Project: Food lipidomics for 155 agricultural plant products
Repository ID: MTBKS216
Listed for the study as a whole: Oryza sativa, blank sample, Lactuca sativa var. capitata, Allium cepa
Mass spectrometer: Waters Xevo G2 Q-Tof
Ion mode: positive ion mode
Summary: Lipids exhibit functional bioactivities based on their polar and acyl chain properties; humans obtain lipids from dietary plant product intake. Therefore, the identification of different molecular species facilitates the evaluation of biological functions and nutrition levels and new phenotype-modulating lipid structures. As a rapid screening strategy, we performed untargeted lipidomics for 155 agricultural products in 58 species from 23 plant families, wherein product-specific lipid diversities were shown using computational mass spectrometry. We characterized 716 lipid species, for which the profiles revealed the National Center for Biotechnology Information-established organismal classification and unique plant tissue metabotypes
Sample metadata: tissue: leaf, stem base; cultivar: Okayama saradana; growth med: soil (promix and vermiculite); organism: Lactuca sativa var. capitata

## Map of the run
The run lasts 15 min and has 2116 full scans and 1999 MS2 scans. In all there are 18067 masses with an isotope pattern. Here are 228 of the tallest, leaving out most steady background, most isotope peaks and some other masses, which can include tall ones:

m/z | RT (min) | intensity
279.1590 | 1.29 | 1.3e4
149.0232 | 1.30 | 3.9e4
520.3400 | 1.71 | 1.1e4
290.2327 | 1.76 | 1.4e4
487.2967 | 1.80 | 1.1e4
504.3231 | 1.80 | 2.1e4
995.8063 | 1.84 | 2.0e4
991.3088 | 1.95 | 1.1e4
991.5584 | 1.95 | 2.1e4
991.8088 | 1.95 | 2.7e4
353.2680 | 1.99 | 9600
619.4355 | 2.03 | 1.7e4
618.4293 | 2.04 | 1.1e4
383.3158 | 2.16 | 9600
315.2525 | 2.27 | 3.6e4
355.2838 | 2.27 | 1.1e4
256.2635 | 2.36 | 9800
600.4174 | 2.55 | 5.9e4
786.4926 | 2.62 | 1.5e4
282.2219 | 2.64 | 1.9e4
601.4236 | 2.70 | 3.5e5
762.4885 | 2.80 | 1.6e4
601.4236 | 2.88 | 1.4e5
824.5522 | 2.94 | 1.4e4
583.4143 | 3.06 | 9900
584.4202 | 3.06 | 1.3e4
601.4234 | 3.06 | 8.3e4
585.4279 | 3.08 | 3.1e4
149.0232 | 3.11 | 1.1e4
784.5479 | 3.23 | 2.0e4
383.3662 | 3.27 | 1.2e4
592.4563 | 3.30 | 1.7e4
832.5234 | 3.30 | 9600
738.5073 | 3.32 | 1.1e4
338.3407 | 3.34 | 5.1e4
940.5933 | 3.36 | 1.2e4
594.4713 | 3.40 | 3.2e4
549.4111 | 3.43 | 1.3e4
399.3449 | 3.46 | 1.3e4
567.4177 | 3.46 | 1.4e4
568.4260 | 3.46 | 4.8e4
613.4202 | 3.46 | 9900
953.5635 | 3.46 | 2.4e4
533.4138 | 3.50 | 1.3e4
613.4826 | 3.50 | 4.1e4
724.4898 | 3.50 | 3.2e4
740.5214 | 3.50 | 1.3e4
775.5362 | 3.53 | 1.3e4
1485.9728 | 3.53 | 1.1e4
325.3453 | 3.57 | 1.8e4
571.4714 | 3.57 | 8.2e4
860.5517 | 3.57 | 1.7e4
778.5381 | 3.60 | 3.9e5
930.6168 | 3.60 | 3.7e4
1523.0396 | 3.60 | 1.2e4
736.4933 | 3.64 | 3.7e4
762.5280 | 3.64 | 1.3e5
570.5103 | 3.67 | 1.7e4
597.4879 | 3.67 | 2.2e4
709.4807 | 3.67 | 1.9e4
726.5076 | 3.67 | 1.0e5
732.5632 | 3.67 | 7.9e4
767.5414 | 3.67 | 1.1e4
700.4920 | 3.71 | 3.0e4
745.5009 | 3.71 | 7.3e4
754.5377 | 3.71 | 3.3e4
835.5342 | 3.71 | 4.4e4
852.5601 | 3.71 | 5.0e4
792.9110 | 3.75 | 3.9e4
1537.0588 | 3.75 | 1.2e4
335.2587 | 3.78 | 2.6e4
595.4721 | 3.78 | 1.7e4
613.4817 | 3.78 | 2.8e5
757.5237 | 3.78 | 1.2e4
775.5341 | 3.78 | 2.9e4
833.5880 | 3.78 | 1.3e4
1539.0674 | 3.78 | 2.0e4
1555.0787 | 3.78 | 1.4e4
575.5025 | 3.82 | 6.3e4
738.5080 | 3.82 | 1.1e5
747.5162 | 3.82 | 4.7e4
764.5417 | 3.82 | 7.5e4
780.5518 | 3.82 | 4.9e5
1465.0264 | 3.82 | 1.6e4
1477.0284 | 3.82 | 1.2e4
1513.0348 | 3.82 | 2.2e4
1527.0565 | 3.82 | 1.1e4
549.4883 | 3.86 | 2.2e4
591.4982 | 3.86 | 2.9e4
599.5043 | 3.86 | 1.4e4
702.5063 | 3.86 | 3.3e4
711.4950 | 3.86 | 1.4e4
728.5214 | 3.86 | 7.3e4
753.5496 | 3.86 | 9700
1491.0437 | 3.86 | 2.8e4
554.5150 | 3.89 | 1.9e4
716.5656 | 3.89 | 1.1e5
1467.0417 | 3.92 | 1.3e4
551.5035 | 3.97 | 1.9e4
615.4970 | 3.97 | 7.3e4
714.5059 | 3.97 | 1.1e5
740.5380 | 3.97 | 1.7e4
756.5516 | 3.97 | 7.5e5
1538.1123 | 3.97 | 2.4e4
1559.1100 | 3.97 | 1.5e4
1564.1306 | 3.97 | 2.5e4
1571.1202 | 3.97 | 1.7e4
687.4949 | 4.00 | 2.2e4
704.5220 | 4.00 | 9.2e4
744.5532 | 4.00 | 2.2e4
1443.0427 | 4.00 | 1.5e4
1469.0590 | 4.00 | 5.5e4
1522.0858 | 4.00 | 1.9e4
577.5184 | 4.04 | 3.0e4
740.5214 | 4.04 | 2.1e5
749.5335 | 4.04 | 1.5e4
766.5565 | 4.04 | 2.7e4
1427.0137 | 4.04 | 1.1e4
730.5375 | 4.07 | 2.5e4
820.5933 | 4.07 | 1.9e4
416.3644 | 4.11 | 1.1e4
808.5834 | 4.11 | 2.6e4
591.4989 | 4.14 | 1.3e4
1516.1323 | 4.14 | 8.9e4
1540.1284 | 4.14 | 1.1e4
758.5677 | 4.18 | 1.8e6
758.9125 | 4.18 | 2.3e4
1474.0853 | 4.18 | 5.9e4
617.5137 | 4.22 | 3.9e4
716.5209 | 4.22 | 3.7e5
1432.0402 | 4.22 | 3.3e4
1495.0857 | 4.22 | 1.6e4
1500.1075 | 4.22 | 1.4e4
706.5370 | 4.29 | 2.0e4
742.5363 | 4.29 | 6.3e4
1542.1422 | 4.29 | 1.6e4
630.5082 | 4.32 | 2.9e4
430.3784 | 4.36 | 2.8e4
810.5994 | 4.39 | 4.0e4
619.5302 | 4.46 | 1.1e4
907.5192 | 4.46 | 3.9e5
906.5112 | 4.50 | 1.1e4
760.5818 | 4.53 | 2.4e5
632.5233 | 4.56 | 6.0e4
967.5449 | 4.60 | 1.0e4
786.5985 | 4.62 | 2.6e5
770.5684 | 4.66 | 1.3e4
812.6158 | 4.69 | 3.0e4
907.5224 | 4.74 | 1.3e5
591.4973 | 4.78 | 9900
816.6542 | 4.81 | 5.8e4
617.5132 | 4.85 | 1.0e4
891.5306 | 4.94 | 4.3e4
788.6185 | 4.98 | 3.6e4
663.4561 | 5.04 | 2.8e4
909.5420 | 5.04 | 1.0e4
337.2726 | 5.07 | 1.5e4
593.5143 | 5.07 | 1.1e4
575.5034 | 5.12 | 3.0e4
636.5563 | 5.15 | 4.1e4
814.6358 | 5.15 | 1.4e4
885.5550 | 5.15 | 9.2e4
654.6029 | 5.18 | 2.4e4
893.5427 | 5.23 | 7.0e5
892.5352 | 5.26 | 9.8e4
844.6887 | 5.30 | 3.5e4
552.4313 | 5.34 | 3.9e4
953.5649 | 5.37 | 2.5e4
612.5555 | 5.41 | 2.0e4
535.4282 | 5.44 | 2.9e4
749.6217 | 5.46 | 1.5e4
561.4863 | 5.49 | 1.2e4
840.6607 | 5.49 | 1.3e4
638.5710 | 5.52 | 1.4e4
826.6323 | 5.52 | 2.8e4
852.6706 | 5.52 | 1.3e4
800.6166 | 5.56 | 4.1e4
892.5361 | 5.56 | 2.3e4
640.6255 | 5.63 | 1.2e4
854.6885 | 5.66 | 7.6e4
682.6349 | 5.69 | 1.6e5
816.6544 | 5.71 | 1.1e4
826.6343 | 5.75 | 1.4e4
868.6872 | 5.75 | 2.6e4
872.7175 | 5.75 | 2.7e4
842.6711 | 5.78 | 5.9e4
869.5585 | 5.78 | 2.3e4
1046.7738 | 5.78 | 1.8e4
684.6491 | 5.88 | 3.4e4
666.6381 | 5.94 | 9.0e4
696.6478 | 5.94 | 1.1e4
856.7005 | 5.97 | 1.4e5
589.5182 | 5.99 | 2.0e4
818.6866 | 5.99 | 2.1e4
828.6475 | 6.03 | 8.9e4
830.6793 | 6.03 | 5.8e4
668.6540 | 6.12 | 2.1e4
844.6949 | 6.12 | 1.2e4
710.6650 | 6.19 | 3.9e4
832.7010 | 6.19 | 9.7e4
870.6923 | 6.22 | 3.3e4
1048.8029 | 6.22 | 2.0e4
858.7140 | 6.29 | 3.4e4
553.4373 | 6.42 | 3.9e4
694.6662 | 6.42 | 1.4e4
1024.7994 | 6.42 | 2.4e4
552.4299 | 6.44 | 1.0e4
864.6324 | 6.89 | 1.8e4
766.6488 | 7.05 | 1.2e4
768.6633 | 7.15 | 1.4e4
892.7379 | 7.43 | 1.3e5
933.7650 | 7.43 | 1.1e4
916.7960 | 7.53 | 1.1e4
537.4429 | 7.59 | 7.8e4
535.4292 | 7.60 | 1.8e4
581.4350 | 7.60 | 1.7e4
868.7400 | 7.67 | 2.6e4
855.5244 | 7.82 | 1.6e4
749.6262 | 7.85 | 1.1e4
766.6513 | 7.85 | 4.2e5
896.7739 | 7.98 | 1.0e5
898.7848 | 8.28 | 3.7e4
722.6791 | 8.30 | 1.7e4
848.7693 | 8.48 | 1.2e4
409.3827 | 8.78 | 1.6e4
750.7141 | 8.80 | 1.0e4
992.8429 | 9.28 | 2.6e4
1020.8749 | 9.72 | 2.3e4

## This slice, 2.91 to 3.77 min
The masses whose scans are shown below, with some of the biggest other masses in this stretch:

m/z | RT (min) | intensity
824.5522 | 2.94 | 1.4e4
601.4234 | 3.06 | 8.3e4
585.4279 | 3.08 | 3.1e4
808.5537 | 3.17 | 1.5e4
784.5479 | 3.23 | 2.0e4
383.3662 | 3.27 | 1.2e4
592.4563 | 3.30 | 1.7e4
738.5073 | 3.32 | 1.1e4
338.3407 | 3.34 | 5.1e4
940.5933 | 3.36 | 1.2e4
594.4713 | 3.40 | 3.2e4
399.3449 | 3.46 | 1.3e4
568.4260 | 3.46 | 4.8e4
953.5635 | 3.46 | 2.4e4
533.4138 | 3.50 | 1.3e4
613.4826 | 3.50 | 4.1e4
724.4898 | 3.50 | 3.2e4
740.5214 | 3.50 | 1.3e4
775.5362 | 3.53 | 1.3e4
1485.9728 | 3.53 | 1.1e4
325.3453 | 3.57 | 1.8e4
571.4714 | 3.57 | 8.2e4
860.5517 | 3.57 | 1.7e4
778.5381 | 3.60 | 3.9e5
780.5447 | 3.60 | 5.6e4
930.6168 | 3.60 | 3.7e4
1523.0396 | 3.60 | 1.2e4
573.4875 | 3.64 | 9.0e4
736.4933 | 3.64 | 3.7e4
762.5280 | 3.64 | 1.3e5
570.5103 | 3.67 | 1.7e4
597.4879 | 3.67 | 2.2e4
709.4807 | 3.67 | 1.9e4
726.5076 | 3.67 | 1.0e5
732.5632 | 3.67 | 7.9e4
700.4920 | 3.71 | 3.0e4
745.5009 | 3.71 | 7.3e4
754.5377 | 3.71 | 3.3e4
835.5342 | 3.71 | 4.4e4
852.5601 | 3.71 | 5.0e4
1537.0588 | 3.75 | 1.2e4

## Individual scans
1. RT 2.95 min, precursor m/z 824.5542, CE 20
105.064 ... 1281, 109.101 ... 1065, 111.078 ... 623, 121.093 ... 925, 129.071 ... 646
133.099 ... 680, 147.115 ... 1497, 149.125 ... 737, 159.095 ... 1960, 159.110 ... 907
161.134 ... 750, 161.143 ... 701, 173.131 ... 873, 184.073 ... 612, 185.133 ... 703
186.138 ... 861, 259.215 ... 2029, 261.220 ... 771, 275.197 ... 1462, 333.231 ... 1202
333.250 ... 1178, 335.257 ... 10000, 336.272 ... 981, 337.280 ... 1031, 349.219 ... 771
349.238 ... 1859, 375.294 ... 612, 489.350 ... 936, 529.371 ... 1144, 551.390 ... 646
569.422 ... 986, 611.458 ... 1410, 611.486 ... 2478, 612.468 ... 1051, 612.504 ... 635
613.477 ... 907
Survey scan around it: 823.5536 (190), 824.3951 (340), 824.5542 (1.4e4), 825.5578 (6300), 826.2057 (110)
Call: Fragments with one fitting formula: 161.134 C12H17+, 129.071 C10H9+, 109.101 C8H13+.

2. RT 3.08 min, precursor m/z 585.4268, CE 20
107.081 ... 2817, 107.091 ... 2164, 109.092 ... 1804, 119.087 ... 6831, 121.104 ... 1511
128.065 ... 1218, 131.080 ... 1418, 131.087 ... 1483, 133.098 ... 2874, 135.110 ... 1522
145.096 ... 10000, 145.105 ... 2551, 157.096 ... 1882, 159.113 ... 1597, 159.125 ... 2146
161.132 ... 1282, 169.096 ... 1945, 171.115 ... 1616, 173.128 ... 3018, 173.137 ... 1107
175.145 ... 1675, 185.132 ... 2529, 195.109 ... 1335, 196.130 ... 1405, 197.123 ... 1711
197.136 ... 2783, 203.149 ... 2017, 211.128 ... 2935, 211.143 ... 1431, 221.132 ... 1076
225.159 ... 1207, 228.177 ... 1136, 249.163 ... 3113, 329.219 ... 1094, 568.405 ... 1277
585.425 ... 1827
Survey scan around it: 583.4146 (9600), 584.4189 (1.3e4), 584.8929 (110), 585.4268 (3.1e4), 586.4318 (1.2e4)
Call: Ion formula probably C40H57O3+. Much of the strong signal is not assigned to this ion.

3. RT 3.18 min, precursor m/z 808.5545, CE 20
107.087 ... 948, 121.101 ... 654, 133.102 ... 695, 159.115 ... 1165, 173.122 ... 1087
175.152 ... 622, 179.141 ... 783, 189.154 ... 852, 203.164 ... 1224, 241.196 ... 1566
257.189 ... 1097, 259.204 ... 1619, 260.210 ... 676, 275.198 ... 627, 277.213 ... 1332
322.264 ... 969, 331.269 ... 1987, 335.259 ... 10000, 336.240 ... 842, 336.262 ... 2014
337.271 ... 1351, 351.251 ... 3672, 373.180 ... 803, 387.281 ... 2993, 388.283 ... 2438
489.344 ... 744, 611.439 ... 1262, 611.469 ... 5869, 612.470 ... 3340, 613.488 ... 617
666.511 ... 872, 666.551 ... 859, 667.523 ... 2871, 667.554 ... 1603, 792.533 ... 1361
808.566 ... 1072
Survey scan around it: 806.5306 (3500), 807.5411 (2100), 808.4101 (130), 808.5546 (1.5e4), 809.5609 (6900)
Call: Probably PE 40:6;O, C45H78NO9P, as [M+H]+. A better scan would help confirm this.
Peaks:
  792.533 C45H77O9P+•
  388.283 C24H38NO3+
  351.251 C21H35O4+
  336.240 C16H34NO6+
  335.259 C21H35O3+
  259.204 C18H27O+
  257.189 C18H25O+
  241.196 C18H25+
  203.164 C11H23O3+
  133.102 C10H13+

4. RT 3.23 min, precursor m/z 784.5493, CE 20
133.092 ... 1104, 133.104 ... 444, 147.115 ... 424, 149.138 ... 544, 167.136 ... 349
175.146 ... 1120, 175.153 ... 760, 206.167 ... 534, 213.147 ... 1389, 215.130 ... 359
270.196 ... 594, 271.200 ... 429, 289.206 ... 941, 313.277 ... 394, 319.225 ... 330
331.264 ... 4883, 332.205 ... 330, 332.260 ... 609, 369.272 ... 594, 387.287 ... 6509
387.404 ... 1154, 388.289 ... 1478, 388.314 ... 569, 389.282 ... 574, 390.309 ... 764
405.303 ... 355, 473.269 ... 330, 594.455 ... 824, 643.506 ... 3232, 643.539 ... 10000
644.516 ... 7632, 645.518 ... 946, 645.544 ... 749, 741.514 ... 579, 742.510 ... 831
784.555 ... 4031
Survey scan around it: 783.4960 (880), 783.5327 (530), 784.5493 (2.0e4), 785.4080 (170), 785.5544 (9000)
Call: Ion formula probably C43H79NO9P+. Likely class: Glycerophospholipids.
Peaks:
  784.555 precursor
  645.544 C41H73O5+
  644.516 C40H71NO3P+
  643.506 C37H72O6P+
  387.287 C25H39O3+
  332.260 C21H34NO2+
  331.264 C22H35O2+
  213.147 C12H21O3+

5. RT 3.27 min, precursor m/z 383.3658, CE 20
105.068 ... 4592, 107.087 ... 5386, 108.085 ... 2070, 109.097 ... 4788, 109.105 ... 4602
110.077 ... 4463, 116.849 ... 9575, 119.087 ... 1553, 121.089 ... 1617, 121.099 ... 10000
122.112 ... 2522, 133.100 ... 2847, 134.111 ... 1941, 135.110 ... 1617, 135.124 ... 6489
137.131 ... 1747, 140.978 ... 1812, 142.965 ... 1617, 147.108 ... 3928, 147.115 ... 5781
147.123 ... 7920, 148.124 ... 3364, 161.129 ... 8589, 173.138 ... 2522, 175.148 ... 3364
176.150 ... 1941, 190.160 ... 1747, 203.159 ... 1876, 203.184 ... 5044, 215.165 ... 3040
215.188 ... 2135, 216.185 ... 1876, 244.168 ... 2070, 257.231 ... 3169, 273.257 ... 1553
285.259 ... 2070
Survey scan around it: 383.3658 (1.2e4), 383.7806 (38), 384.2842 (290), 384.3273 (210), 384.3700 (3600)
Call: Ion formula probably C28H47+. Much of the strong signal is not assigned to this ion.

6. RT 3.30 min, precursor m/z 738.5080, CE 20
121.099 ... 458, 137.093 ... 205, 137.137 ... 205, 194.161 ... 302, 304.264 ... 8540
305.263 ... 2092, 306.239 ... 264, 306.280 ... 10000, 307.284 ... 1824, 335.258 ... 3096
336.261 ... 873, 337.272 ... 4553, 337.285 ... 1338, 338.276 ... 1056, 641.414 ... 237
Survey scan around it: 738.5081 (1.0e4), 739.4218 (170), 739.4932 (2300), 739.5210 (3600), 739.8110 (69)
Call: Likely formula C41H72NO8P ([M+H]+, ion C41H73NO8P+). Likely class: Glycerophospholipids.
Peaks:
  337.285 C18H42O3P+
  337.272 C21H37O3+
  335.258 C21H35O3+
  306.280 C20H36NO+
  304.264 C20H34NO+

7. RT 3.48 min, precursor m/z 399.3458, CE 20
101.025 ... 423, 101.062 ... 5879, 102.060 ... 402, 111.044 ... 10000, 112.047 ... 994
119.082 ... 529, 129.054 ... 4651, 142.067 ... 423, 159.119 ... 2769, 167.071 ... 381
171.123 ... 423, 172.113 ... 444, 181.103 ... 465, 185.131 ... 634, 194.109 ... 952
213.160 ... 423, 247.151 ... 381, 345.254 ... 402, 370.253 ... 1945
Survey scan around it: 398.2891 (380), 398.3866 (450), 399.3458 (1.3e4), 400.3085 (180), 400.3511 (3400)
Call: Ion formula probably C24H47O4+. This spectrum alone may not be enough to confirm it.
Peaks:
  129.054 C6H9O3+
  111.044 C6H7O2+
Ranked candidates for C24H46O4 [M+H]+:
  bis(7-methyloctyl) hexanedioate, CC(C)CCCCCCOC(=O)CCCCC(=O)OCCCCCCC(C)C, p=0.10
  none of these, p=0.90

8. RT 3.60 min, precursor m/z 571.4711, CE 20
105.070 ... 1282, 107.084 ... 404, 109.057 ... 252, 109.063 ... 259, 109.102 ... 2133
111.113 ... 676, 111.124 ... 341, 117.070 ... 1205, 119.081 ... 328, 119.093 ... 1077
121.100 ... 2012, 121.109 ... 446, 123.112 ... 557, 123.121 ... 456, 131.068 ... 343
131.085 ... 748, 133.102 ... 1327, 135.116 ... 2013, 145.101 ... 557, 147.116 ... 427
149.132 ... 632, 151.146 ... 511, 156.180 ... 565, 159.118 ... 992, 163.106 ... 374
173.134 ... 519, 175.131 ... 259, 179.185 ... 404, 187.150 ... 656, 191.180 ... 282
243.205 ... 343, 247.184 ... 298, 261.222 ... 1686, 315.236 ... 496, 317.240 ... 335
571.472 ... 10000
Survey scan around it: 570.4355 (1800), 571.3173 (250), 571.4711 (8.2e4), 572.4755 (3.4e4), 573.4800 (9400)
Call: Ion formula probably C37H63O4+.
Peaks:
  571.472 precursor
  261.222 C18H29O+
  191.180 C14H23+
  159.118 C12H15+
  149.132 C11H17+
  147.116 C11H15+
  145.101 C11H13+
  133.102 C10H13+
  131.085 C10H11+
  117.070 C9H9+
  109.102 C8H13+
  105.070 C8H9+

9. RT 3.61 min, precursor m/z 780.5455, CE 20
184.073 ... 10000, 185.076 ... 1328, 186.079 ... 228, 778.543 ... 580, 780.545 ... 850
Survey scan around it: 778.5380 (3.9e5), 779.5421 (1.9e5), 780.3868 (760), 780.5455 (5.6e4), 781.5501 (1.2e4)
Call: Probably PC 36:6, C44H76NO8P, as [M+H]+. What was isolated is the M+2 isotope of that ion.

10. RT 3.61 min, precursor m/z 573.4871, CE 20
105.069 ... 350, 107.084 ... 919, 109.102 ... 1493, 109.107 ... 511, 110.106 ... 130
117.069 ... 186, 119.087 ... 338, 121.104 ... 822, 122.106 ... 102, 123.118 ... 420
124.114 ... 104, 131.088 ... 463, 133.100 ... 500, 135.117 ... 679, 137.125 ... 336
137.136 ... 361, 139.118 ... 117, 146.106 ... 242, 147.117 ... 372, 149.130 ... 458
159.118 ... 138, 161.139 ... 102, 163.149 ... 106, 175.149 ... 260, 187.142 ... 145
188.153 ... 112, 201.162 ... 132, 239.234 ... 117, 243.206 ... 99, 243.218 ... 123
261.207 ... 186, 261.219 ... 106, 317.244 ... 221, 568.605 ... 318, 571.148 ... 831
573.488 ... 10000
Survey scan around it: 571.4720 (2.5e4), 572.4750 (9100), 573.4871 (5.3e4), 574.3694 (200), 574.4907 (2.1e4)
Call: Ion formula probably C37H65O4+. A better scan would help confirm this.

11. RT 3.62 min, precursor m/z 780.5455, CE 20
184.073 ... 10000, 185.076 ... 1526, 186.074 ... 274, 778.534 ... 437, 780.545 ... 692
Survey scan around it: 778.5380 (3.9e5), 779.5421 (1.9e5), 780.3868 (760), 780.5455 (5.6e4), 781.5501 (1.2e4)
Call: Probably PC 36:6, C44H76NO8P, as [M+H]+. What was isolated is the M+2 isotope of that ion.

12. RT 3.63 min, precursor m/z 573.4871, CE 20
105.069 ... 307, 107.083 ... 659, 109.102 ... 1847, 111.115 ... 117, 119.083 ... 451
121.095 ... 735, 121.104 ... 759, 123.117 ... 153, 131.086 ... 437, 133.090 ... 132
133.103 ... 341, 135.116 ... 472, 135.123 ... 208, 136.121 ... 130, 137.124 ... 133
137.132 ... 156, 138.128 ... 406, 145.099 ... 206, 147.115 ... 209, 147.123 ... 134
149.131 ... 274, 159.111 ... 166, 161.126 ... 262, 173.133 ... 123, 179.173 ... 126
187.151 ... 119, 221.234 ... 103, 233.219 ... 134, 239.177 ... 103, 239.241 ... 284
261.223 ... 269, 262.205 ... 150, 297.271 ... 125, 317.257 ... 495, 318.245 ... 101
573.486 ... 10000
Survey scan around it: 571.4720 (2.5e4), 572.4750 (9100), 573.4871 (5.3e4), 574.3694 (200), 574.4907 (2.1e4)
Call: Ion formula probably C37H65O4+.

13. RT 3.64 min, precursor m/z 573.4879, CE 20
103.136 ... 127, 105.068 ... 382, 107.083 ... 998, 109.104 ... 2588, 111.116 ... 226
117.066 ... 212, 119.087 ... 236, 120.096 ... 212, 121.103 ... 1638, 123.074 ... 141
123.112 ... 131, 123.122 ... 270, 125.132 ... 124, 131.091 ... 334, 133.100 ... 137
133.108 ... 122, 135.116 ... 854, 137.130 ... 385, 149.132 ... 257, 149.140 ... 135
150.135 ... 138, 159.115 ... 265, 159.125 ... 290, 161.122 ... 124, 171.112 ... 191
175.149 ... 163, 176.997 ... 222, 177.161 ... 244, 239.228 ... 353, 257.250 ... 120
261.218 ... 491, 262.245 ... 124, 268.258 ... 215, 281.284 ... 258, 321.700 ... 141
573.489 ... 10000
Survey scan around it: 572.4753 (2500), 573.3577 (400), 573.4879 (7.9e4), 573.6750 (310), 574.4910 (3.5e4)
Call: Ion formula probably C37H65O4+. A better scan would help confirm this.

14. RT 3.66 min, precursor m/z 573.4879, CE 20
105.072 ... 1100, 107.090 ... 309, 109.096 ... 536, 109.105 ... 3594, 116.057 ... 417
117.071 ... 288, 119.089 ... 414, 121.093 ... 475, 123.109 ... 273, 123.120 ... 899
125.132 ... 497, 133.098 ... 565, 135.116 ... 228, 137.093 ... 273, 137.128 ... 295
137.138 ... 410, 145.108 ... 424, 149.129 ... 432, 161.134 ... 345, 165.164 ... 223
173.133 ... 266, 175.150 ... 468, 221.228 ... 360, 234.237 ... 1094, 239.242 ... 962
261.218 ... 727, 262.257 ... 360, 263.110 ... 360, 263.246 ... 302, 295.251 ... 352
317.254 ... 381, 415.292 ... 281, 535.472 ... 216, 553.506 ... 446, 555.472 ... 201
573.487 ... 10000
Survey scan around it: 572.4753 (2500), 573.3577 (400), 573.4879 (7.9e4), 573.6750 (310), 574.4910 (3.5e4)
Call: Ion formula probably C37H65O4+. A better scan would help confirm this.

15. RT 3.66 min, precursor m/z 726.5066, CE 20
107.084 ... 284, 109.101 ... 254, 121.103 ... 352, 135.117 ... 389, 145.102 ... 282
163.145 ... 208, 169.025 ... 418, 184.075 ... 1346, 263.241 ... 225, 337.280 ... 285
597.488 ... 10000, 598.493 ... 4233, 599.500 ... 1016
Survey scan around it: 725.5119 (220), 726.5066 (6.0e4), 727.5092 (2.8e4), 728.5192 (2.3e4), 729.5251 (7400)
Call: Composition C40H73NO8P+; not identified further. Likely class: Glycerophospholipids.
Peaks:
  599.500 C39H67O4+
  169.025 C4H10O5P+

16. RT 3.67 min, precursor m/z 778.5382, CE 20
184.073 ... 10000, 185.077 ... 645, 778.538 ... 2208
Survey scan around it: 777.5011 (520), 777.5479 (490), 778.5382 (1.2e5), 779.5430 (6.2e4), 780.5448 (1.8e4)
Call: Likely formula C44H76NO8P ([M+H]+, ion C44H77NO8P+). Likely class: Glycerophospholipids.
Peaks:
  778.538 precursor
  184.073 C5H15NO4P+

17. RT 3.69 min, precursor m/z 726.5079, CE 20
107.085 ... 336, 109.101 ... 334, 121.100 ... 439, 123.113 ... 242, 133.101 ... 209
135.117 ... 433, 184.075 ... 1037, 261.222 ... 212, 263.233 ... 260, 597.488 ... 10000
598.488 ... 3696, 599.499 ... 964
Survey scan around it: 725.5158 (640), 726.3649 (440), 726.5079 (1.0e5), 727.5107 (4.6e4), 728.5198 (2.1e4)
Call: [M+NH4]+ of C40H69O8P; a weak lead is CCC=CCC=CCC=CCCCCCCCC(=O)OC(COC(=O)CCCCCCCC=CCC=CCCCCC)COP(=O)(O)OC or something close to it. Likely class: Glycerophospholipids.
Peaks:
  135.117 C10H15+

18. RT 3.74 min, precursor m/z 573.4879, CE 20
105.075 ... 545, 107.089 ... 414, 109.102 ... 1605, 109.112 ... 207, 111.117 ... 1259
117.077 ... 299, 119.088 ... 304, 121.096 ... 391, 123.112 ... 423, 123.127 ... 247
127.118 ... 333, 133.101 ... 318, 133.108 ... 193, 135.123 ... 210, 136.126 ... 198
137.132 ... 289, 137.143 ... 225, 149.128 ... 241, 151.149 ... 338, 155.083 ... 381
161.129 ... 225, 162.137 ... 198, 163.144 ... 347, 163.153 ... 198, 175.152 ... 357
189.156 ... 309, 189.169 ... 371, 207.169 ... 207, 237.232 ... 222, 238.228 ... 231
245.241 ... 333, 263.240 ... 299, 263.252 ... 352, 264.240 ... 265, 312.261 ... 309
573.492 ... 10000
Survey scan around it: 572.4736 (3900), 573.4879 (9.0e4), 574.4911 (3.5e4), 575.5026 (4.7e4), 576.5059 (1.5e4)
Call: Ion formula probably C37H65O4+. A better scan would help confirm this.

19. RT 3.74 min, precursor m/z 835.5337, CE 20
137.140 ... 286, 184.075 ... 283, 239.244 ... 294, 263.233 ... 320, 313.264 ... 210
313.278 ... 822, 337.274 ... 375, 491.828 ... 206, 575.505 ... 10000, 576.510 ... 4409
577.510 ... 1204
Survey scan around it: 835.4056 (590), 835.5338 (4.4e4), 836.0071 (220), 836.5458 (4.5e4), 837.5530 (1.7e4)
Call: Tentatively the lipid PI 34:2 (C43H79O13P, [M+H]+).
Peaks:
  575.505 C37H67O4+

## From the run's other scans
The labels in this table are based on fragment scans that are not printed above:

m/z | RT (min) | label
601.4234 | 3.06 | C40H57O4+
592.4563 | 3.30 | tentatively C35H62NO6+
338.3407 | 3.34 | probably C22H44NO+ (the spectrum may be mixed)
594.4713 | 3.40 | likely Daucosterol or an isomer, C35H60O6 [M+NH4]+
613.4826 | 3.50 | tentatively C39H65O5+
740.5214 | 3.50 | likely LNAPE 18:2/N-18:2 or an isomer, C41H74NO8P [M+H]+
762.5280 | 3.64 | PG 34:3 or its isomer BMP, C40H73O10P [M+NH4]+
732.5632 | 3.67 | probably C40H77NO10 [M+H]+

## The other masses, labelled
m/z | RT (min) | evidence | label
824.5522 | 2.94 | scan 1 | no label
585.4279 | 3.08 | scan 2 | tentatively C40H57O3+ (the spectrum may be mixed)
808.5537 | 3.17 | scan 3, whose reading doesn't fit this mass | no label
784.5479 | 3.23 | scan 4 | tentatively C43H79NO9P+
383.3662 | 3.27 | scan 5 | tentatively C28H47+ (the spectrum may be mixed)
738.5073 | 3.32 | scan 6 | probably C41H72NO8P [M+H]+
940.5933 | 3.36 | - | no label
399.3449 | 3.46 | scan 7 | tentatively C24H47O4+
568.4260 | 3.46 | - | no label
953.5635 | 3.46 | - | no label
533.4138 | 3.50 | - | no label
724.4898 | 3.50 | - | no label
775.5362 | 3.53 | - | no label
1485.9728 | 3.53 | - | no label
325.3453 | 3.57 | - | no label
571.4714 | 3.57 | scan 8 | tentatively C37H63O4+
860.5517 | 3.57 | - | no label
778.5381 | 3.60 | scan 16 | probably C44H76NO8P [M+H]+
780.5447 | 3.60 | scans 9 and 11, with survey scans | probably an isotope peak of 778.5381
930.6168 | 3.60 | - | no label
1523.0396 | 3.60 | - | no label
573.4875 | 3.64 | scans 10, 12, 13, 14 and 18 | tentatively C37H65O4+
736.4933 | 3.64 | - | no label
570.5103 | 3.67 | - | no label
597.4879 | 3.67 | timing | probably an in-source fragment of the molecule that gives 726.5076 (C40H69O8P)
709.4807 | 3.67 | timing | probably [M+H]+ of the molecule that gives 726.5076 (C40H69O8P)
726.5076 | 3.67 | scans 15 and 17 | tentatively CCC=CCC=CCC=CCCCCCCCC(=O)OC(COC(=O)CCCCCCCC=CCC=CCCCCC)COP(=O)(O)OC or an isomer, C40H69O8P [M+NH4]+
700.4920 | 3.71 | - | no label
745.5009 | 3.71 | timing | probably [M+H]+ of the molecule that gives 762.5280 (PG 34:3 or its isomer BMP)
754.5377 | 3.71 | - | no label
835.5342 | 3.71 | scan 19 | tentatively PI 34:2, C43H79O13P [M+H]+
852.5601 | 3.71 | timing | probably [M+NH4]+ of the molecule that gives 835.5342 (tentatively PI 34:2)
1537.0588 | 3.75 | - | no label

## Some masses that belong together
- At 3.64 min, 2 masses probably come from one molecule, PG 34:3 or its isomer BMP (C40H73O10P): 762.5280 [M+NH4]+ and 745.5009 [M+H]+.
- At 3.67 min, 3 masses probably come from one molecule, tentatively CCC=CCC=CCC=CCCCCCCCC(=O)OC(COC(=O)CCCCCCCC=CCC=CCCCCC)COP(=O)(O)OC or an isomer (C40H69O8P): 726.5076 [M+NH4]+, 709.4807 [M+H]+ and 597.4879 fragment.
- At 3.71 min, 2 masses probably come from one molecule, tentatively PI 34:2 (C43H79O13P): 835.5342 [M+H]+ and 852.5601 [M+NH4]+.